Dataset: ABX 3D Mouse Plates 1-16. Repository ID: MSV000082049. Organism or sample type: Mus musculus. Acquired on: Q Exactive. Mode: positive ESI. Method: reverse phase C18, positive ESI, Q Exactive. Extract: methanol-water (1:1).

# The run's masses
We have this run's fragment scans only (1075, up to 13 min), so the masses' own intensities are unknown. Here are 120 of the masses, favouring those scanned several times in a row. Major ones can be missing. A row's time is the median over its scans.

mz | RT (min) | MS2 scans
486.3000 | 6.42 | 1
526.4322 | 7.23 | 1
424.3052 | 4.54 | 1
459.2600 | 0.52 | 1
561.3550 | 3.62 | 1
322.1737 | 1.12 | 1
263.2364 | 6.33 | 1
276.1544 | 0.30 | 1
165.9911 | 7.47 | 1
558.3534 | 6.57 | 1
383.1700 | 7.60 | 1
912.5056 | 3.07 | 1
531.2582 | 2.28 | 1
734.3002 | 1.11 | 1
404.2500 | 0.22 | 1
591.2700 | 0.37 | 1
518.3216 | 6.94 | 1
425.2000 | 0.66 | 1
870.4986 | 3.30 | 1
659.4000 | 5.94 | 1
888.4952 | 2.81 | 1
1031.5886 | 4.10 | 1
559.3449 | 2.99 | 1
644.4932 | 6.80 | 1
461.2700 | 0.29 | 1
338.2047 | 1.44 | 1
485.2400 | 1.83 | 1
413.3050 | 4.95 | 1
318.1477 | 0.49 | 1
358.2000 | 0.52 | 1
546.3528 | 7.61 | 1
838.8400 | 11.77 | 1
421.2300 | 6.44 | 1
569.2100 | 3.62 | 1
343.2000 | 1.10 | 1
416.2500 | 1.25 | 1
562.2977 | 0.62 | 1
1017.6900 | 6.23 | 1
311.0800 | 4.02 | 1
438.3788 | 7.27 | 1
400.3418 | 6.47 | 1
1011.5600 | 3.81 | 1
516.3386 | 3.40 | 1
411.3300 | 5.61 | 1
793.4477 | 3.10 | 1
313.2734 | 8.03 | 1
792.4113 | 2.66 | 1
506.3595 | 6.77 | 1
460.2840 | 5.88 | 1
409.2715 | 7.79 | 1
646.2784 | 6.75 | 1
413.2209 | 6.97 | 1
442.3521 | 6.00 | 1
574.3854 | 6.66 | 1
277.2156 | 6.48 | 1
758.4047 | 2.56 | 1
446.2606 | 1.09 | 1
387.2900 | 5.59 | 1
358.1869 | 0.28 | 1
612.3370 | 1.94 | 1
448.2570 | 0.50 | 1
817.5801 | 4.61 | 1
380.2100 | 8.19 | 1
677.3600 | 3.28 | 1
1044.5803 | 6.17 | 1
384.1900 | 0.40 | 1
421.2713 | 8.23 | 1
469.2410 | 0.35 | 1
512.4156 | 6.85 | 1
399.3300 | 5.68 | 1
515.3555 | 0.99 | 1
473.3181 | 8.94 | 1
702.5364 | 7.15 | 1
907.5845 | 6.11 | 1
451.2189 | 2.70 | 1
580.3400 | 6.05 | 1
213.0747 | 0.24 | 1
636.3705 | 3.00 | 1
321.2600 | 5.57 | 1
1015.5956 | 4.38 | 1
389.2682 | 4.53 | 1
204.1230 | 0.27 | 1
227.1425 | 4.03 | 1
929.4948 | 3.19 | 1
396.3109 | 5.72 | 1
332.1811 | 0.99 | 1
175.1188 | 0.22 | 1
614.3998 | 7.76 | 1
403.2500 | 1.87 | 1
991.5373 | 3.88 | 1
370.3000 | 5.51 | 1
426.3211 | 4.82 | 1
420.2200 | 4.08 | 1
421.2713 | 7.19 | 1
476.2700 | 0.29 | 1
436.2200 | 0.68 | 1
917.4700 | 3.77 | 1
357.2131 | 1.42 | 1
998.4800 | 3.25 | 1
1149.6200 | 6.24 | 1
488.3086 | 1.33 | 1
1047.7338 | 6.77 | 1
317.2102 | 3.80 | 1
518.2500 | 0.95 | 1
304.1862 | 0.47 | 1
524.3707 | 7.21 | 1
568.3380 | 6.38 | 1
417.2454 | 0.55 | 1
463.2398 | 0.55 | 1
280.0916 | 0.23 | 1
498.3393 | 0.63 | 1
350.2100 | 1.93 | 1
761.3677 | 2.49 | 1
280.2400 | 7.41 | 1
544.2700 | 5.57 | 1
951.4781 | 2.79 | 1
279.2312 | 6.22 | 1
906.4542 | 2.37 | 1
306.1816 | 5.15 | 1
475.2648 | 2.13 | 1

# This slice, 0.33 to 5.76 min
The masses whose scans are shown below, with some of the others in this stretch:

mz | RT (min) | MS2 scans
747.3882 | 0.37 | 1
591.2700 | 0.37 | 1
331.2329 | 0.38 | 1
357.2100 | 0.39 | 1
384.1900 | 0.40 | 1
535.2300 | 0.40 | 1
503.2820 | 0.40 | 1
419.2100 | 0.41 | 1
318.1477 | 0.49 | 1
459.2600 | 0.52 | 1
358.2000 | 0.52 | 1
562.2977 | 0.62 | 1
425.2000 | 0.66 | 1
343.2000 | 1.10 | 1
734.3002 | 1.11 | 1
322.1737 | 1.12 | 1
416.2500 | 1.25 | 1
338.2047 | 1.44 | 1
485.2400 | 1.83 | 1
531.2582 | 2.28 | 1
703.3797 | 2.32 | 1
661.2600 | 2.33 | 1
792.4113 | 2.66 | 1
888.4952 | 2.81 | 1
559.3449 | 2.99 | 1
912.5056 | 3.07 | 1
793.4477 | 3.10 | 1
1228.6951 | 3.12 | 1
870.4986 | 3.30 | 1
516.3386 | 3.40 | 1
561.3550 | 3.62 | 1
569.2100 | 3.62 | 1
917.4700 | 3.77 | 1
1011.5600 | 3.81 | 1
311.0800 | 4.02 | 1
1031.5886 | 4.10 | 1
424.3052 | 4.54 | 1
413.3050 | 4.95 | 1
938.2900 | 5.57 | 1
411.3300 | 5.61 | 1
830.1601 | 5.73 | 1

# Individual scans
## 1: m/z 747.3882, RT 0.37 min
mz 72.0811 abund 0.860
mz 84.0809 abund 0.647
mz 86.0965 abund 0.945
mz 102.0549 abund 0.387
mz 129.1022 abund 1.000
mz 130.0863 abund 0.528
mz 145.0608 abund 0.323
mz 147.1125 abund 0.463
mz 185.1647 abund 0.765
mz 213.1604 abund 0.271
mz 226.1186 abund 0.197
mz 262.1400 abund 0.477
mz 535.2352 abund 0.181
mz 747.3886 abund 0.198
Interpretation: [M+H]+ of C31H54N8O13; a weak lead is CC(C)CC(NC(=O)C(N)C(C)C)C(=O)NC(CO)C(=O)NCC(=O)NC(CCC(=O)O)C(=O)NC(CC(=O)O)C(=O)NC(CCCCN)C(=O)O or something close to it. Confidence 0.52.
Fragment ions:
  72.0811: C4H10N+
  84.0809: C5H10N+
  86.0965: C5H12N+
  102.0549: C4H8NO2+
  130.0863: C6H12NO2+
  145.0608: C5H9N2O3+
  147.1125: C6H15N2O2+
  185.1647: C10H21N2O+
  213.1604: C11H21N2O2+
  226.1186: C10H16N3O3+
  535.2352: C20H35N6O11+
  747.3886: precursor
Candidates for C31H54N8O13 [M+H]+, with the chance of each:
  CC(C)CC(NC(=O)C(N)C(C)C)C(=O)NC(CO)C(=O)NCC(=O)NC(CCC(=O)O)C(=O)NC(CC(=O)O)C(=O)NC(CCCCN)C(=O)O 33%
  none of these 67%

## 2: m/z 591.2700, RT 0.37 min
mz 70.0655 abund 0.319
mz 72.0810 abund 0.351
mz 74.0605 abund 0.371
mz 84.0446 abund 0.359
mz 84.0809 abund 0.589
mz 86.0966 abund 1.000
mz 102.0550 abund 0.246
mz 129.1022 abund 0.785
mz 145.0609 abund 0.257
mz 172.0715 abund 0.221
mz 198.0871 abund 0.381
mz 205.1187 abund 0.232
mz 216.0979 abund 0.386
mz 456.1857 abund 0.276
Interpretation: Small ions: 172.0715 C6H10N3O3+, 145.0609 C5H9N2O3+, 102.0550 C4H8NO2+, 86.0966 C5H12N+, 84.0809 C5H10N+, 84.0446 C4H6NO+, 74.0605 C3H8NO+, 72.0810 C4H10N+, 70.0655 C4H8N+. Often a marker: 84.0809 (lysine or pipecolate immonium), 84.0446 (glutamate or glutamine fragment), 70.0655 (proline immonium); isomers are possible. No formula scored well. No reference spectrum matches.

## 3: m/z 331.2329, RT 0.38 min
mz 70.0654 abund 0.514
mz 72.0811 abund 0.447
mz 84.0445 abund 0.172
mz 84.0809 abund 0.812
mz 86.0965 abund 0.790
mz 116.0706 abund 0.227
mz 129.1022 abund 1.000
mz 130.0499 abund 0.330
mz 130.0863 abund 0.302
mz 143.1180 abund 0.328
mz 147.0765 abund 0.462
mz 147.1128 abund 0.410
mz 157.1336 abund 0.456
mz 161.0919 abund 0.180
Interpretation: [M+H]+ of C15H30N4O4; a weak lead is alanylisoleucyllysine, CCC(C)C(NC(=O)C(C)N)C(=O)NC(CCCCN)C(=O)O or something close to it. Confidence 0.51. Class: Polypeptides.
Fragment ions:
  70.0654: C4H8N+
  72.0811: C4H10N+
  84.0445: C4H6NO+
  84.0809: C5H10N+
  86.0965: C5H12N+
  116.0706: C5H10NO2+
  130.0499: C5H8NO3+
  130.0863: C6H12NO2+
  143.1180: C7H15N2O+
  147.0765: C5H11N2O3+
  147.1128: C6H15N2O2+
  157.1336: C8H17N2O+
  161.0919: C6H13N2O3+
Candidates for C15H30N4O4 [M+H]+, with the chance of each:
  alanylisoleucyllysine, CCC(C)C(NC(=O)C(C)N)C(=O)NC(CCCCN)C(=O)O 8%
  alanylleucyllysine, CC(C)CC(NC(=O)C(C)N)C(=O)NC(CCCCN)C(=O)O 6%
  none of these 86%

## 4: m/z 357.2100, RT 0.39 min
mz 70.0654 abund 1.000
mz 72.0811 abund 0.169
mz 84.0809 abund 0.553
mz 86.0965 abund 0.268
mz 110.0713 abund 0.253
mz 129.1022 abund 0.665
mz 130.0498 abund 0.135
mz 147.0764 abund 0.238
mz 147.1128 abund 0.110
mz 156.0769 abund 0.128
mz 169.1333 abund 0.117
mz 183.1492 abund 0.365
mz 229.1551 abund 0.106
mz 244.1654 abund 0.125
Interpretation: Best ion formula, uncertain: C16H29N4O5+. Confidence 0.76.
Fragment ions:
  70.0654: C4H8N+
  72.0811: C4H10N+
  84.0809: C5H10N+
  86.0965: C5H12N+
  110.0713: C5H8N3+
  130.0498: C5H8NO3+
  147.0764: C5H11N2O3+
  147.1128: C6H15N2O2+
  156.0769: C6H10N3O2+
  169.1333: C9H17N2O+
  183.1492: C10H19N2O+
  229.1551: C11H21N2O3+
  244.1654: C11H22N3O3+

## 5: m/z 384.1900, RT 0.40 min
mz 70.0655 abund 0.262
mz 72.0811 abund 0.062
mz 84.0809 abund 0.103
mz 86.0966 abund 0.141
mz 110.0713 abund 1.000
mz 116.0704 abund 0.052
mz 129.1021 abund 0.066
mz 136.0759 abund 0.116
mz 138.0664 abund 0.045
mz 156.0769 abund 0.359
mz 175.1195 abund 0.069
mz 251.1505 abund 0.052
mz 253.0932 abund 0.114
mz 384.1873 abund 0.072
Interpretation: Small ions: 156.0769 C6H10N3O2+, 136.0759 C8H10NO+, 116.0704 C5H10NO2+, 110.0713 C5H8N3+, 86.0966 C5H12N+, 84.0809 C5H10N+, 72.0811 C4H10N+, 70.0655 C4H8N+. Often a marker: 110.0713 (histidine immonium), 70.0655 (proline immonium); isomers are possible. Ranked ion formulas (unconfirmed): C21H26N3O4+ 0.15. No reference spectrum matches.

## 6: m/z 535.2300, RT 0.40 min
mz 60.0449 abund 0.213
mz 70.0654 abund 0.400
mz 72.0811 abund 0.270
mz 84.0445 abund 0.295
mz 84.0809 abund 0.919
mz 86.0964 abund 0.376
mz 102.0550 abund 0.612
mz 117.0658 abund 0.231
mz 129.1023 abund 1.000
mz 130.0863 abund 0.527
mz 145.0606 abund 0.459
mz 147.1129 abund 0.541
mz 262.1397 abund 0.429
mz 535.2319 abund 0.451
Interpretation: Small ions: 147.1129 C6H15N2O2+, 145.0606 C5H9N2O3+, 130.0863 C6H12NO2+, 117.0658 C4H9N2O2+, 102.0550 C4H8NO2+, 86.0964 C5H12N+, 84.0809 C5H10N+, 84.0445 C4H6NO+, 72.0811 C4H10N+, 70.0654 C4H8N+, 60.0449 C2H6NO+. Often a marker: 86.0964 (leucine or isoleucine immonium), 84.0809 (lysine or pipecolate immonium), 84.0445 (glutamate or glutamine fragment); isomers are possible. No formula scored well. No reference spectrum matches.

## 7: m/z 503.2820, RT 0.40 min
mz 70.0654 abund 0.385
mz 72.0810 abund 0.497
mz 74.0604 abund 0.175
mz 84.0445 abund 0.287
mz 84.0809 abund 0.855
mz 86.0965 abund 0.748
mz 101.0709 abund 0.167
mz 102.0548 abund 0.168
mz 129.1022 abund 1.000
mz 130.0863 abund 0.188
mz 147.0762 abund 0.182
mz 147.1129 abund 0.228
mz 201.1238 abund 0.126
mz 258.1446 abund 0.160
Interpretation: Best ion formula, uncertain: C21H39N6O8+. Another ion of the same compound would help confirm this. Confidence 0.89.
Fragment ions:
  70.0654: C4H8N+
  72.0810: C4H10N+
  74.0604: C3H8NO+
  84.0445: C4H6NO+
  84.0809: C5H10N+
  86.0965: C5H12N+
  101.0709: C4H9N2O+
  102.0548: C4H8NO2+
  130.0863: C6H12NO2+
  147.0762: C5H11N2O3+
  147.1129: C6H15N2O2+
  201.1238: C9H17N2O3+
  258.1446: C11H20N3O4+

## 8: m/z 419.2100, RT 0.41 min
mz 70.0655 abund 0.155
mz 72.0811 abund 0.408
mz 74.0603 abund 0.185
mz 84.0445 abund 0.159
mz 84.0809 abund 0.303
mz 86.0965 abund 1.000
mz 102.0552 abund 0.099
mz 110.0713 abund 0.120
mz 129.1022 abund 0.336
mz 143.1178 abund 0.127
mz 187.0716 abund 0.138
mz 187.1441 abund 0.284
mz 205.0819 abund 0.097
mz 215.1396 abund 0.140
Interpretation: Small ions: 143.1178 C7H15N2O+, 110.0713 C5H8N3+, 102.0552 C4H8NO2+, 86.0965 C5H12N+, 84.0809 C5H10N+, 84.0445 C4H6NO+, 74.0603 C3H8NO+, 72.0811 C4H10N+, 70.0655 C4H8N+. Often a marker: 86.0965 (leucine or isoleucine immonium), 84.0809 (lysine or pipecolate immonium), 84.0445 (glutamate or glutamine fragment); isomers are possible. No formula scored well. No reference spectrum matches.

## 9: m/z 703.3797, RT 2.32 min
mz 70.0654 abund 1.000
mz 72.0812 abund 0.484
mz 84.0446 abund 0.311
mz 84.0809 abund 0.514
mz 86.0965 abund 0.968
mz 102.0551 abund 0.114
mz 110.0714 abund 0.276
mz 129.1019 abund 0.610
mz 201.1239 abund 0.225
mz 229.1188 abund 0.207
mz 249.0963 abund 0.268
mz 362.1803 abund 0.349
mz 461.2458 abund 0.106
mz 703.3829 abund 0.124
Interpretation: Small ions: 110.0714 C5H8N3+, 102.0551 C4H8NO2+, 86.0965 C5H12N+, 84.0809 C5H10N+, 84.0446 C4H6NO+, 72.0812 C4H10N+, 70.0654 C4H8N+. Often a marker: 110.0714 (histidine immonium), 86.0965 (leucine or isoleucine immonium), 84.0809 (lysine or pipecolate immonium); isomers are possible. No formula scored well. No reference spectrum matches.

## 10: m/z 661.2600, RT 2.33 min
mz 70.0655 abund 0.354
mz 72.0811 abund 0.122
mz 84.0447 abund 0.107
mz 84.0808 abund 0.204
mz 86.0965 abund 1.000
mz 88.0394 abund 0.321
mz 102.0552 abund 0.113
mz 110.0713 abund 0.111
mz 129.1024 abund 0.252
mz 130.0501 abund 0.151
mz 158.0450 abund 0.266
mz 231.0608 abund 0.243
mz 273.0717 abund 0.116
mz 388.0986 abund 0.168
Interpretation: Small ions: 158.0450 C6H8NO4+, 130.0501 C5H8NO3+, 110.0713 C5H8N3+, 102.0552 C4H8NO2+, 88.0394 C3H6NO2+, 86.0965 C5H12N+, 84.0808 C5H10N+, 84.0447 C4H6NO+, 72.0811 C4H10N+, 70.0655 C4H8N+. Often a marker: 86.0965 (leucine or isoleucine immonium), 84.0808 (lysine or pipecolate immonium), 70.0655 (proline immonium); isomers are possible. Ranked ion formulas (unconfirmed): C32H41N2O13+ 0.09. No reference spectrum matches.

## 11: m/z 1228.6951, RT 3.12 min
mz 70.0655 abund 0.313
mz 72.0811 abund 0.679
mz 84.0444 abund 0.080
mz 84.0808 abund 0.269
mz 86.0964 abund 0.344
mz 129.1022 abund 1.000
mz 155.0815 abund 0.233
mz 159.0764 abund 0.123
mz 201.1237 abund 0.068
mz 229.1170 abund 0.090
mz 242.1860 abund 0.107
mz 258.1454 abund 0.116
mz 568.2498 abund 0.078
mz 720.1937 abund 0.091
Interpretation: Small ions: 159.0764 C6H11N2O3+, 155.0815 C7H11N2O2+, 86.0964 C5H12N+, 84.0808 C5H10N+, 84.0444 C4H6NO+, 72.0811 C4H10N+, 70.0655 C4H8N+. Often a marker: 86.0964 (leucine or isoleucine immonium), 84.0808 (lysine or pipecolate immonium), 70.0655 (proline immonium); isomers are possible. No formula scored well. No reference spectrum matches.

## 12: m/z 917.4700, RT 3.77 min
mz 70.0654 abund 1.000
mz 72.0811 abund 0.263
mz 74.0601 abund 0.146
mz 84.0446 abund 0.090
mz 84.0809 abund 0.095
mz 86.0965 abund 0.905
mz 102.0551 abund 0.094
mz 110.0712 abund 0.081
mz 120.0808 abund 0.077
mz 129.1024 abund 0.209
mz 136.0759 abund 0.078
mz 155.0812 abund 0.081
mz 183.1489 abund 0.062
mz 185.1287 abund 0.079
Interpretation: Small ions: 136.0759 C8H10NO+, 120.0808 C8H10N+, 110.0712 C5H8N3+, 102.0551 C4H8NO2+, 86.0965 C5H12N+, 84.0809 C5H10N+, 84.0446 C4H6NO+, 74.0601 C3H8NO+, 72.0811 C4H10N+, 70.0654 C4H8N+. Often a marker: 86.0965 (leucine or isoleucine immonium), 70.0654 (proline immonium); isomers are possible. No formula scored well. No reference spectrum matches.

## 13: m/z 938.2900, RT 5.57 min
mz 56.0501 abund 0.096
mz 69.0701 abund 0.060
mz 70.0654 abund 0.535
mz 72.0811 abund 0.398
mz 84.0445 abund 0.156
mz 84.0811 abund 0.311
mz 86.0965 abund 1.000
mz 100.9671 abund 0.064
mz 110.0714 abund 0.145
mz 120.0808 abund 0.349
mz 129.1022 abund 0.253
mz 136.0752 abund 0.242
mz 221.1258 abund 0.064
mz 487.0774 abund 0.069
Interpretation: Small ions: 120.0808 C8H10N+, 110.0714 C5H8N3+, 86.0965 C5H12N+, 84.0811 C5H10N+, 84.0445 C4H6NO+, 72.0811 C4H10N+, 70.0654 C4H8N+, 69.0701 C5H9+, 56.0501 C3H6N+. Often a marker: 120.0808 (phenylalanine immonium), 86.0965 (leucine or isoleucine immonium), 84.0811 (lysine or pipecolate immonium); isomers are possible. No formula scored well. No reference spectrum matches.

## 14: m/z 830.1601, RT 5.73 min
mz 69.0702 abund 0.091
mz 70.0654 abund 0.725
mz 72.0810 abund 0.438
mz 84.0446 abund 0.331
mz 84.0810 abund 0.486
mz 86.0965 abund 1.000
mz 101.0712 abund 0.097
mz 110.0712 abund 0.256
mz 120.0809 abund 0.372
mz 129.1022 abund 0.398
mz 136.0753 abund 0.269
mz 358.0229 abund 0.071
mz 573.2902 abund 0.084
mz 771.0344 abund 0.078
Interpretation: Small ions: 120.0809 C8H10N+, 110.0712 C5H8N3+, 101.0712 C4H9N2O+, 86.0965 C5H12N+, 84.0810 C5H10N+, 84.0446 C4H6NO+, 72.0810 C4H10N+, 70.0654 C4H8N+, 69.0702 C5H9+. Often a marker: 120.0809 (phenylalanine immonium), 110.0712 (histidine immonium), 86.0965 (leucine or isoleucine immonium); isomers are possible. No formula scored well. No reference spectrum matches.

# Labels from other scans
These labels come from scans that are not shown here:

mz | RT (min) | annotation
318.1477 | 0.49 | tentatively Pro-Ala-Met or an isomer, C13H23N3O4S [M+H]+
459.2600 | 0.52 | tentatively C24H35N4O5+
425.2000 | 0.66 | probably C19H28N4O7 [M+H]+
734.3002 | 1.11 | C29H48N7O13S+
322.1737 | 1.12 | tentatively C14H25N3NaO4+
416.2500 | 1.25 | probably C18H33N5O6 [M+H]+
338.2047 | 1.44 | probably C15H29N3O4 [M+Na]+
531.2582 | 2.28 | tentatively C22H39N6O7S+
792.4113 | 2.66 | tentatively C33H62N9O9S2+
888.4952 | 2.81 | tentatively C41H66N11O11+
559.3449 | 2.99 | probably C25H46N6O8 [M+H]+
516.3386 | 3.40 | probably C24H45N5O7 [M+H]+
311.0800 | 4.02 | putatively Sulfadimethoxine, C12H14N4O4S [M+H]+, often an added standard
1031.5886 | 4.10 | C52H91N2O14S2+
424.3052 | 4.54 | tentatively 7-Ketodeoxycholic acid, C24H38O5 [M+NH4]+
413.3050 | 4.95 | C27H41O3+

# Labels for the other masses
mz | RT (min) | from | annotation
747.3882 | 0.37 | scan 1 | tentatively CC(C)CC(NC(=O)C(N)C(C)C)C(=O)NC(CO)C(=O)NCC(=O)NC(CCC(=O)O)C(=O)NC(CC(=O)O)C(=O)NC(CCCCN)C(=O)O or an isomer, C31H54N8O13 [M+H]+
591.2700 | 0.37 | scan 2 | unknown
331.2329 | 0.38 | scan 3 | tentatively alanylisoleucyllysine or an isomer, C15H30N4O4 [M+H]+
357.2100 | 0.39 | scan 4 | tentatively C16H29N4O5+
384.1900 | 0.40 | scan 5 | unknown
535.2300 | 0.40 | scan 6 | unknown
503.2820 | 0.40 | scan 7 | tentatively C21H39N6O8+
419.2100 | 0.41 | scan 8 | unknown
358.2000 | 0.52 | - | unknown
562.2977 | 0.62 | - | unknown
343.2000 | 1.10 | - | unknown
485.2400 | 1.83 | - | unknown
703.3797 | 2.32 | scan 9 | unknown
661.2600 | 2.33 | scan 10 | unknown
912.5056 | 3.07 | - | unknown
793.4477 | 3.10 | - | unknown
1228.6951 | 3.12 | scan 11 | unknown
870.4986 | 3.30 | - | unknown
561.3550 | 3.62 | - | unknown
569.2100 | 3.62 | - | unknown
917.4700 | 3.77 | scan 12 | unknown
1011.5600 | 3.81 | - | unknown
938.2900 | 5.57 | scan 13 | unknown
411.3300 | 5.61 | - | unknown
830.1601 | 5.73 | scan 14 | unknown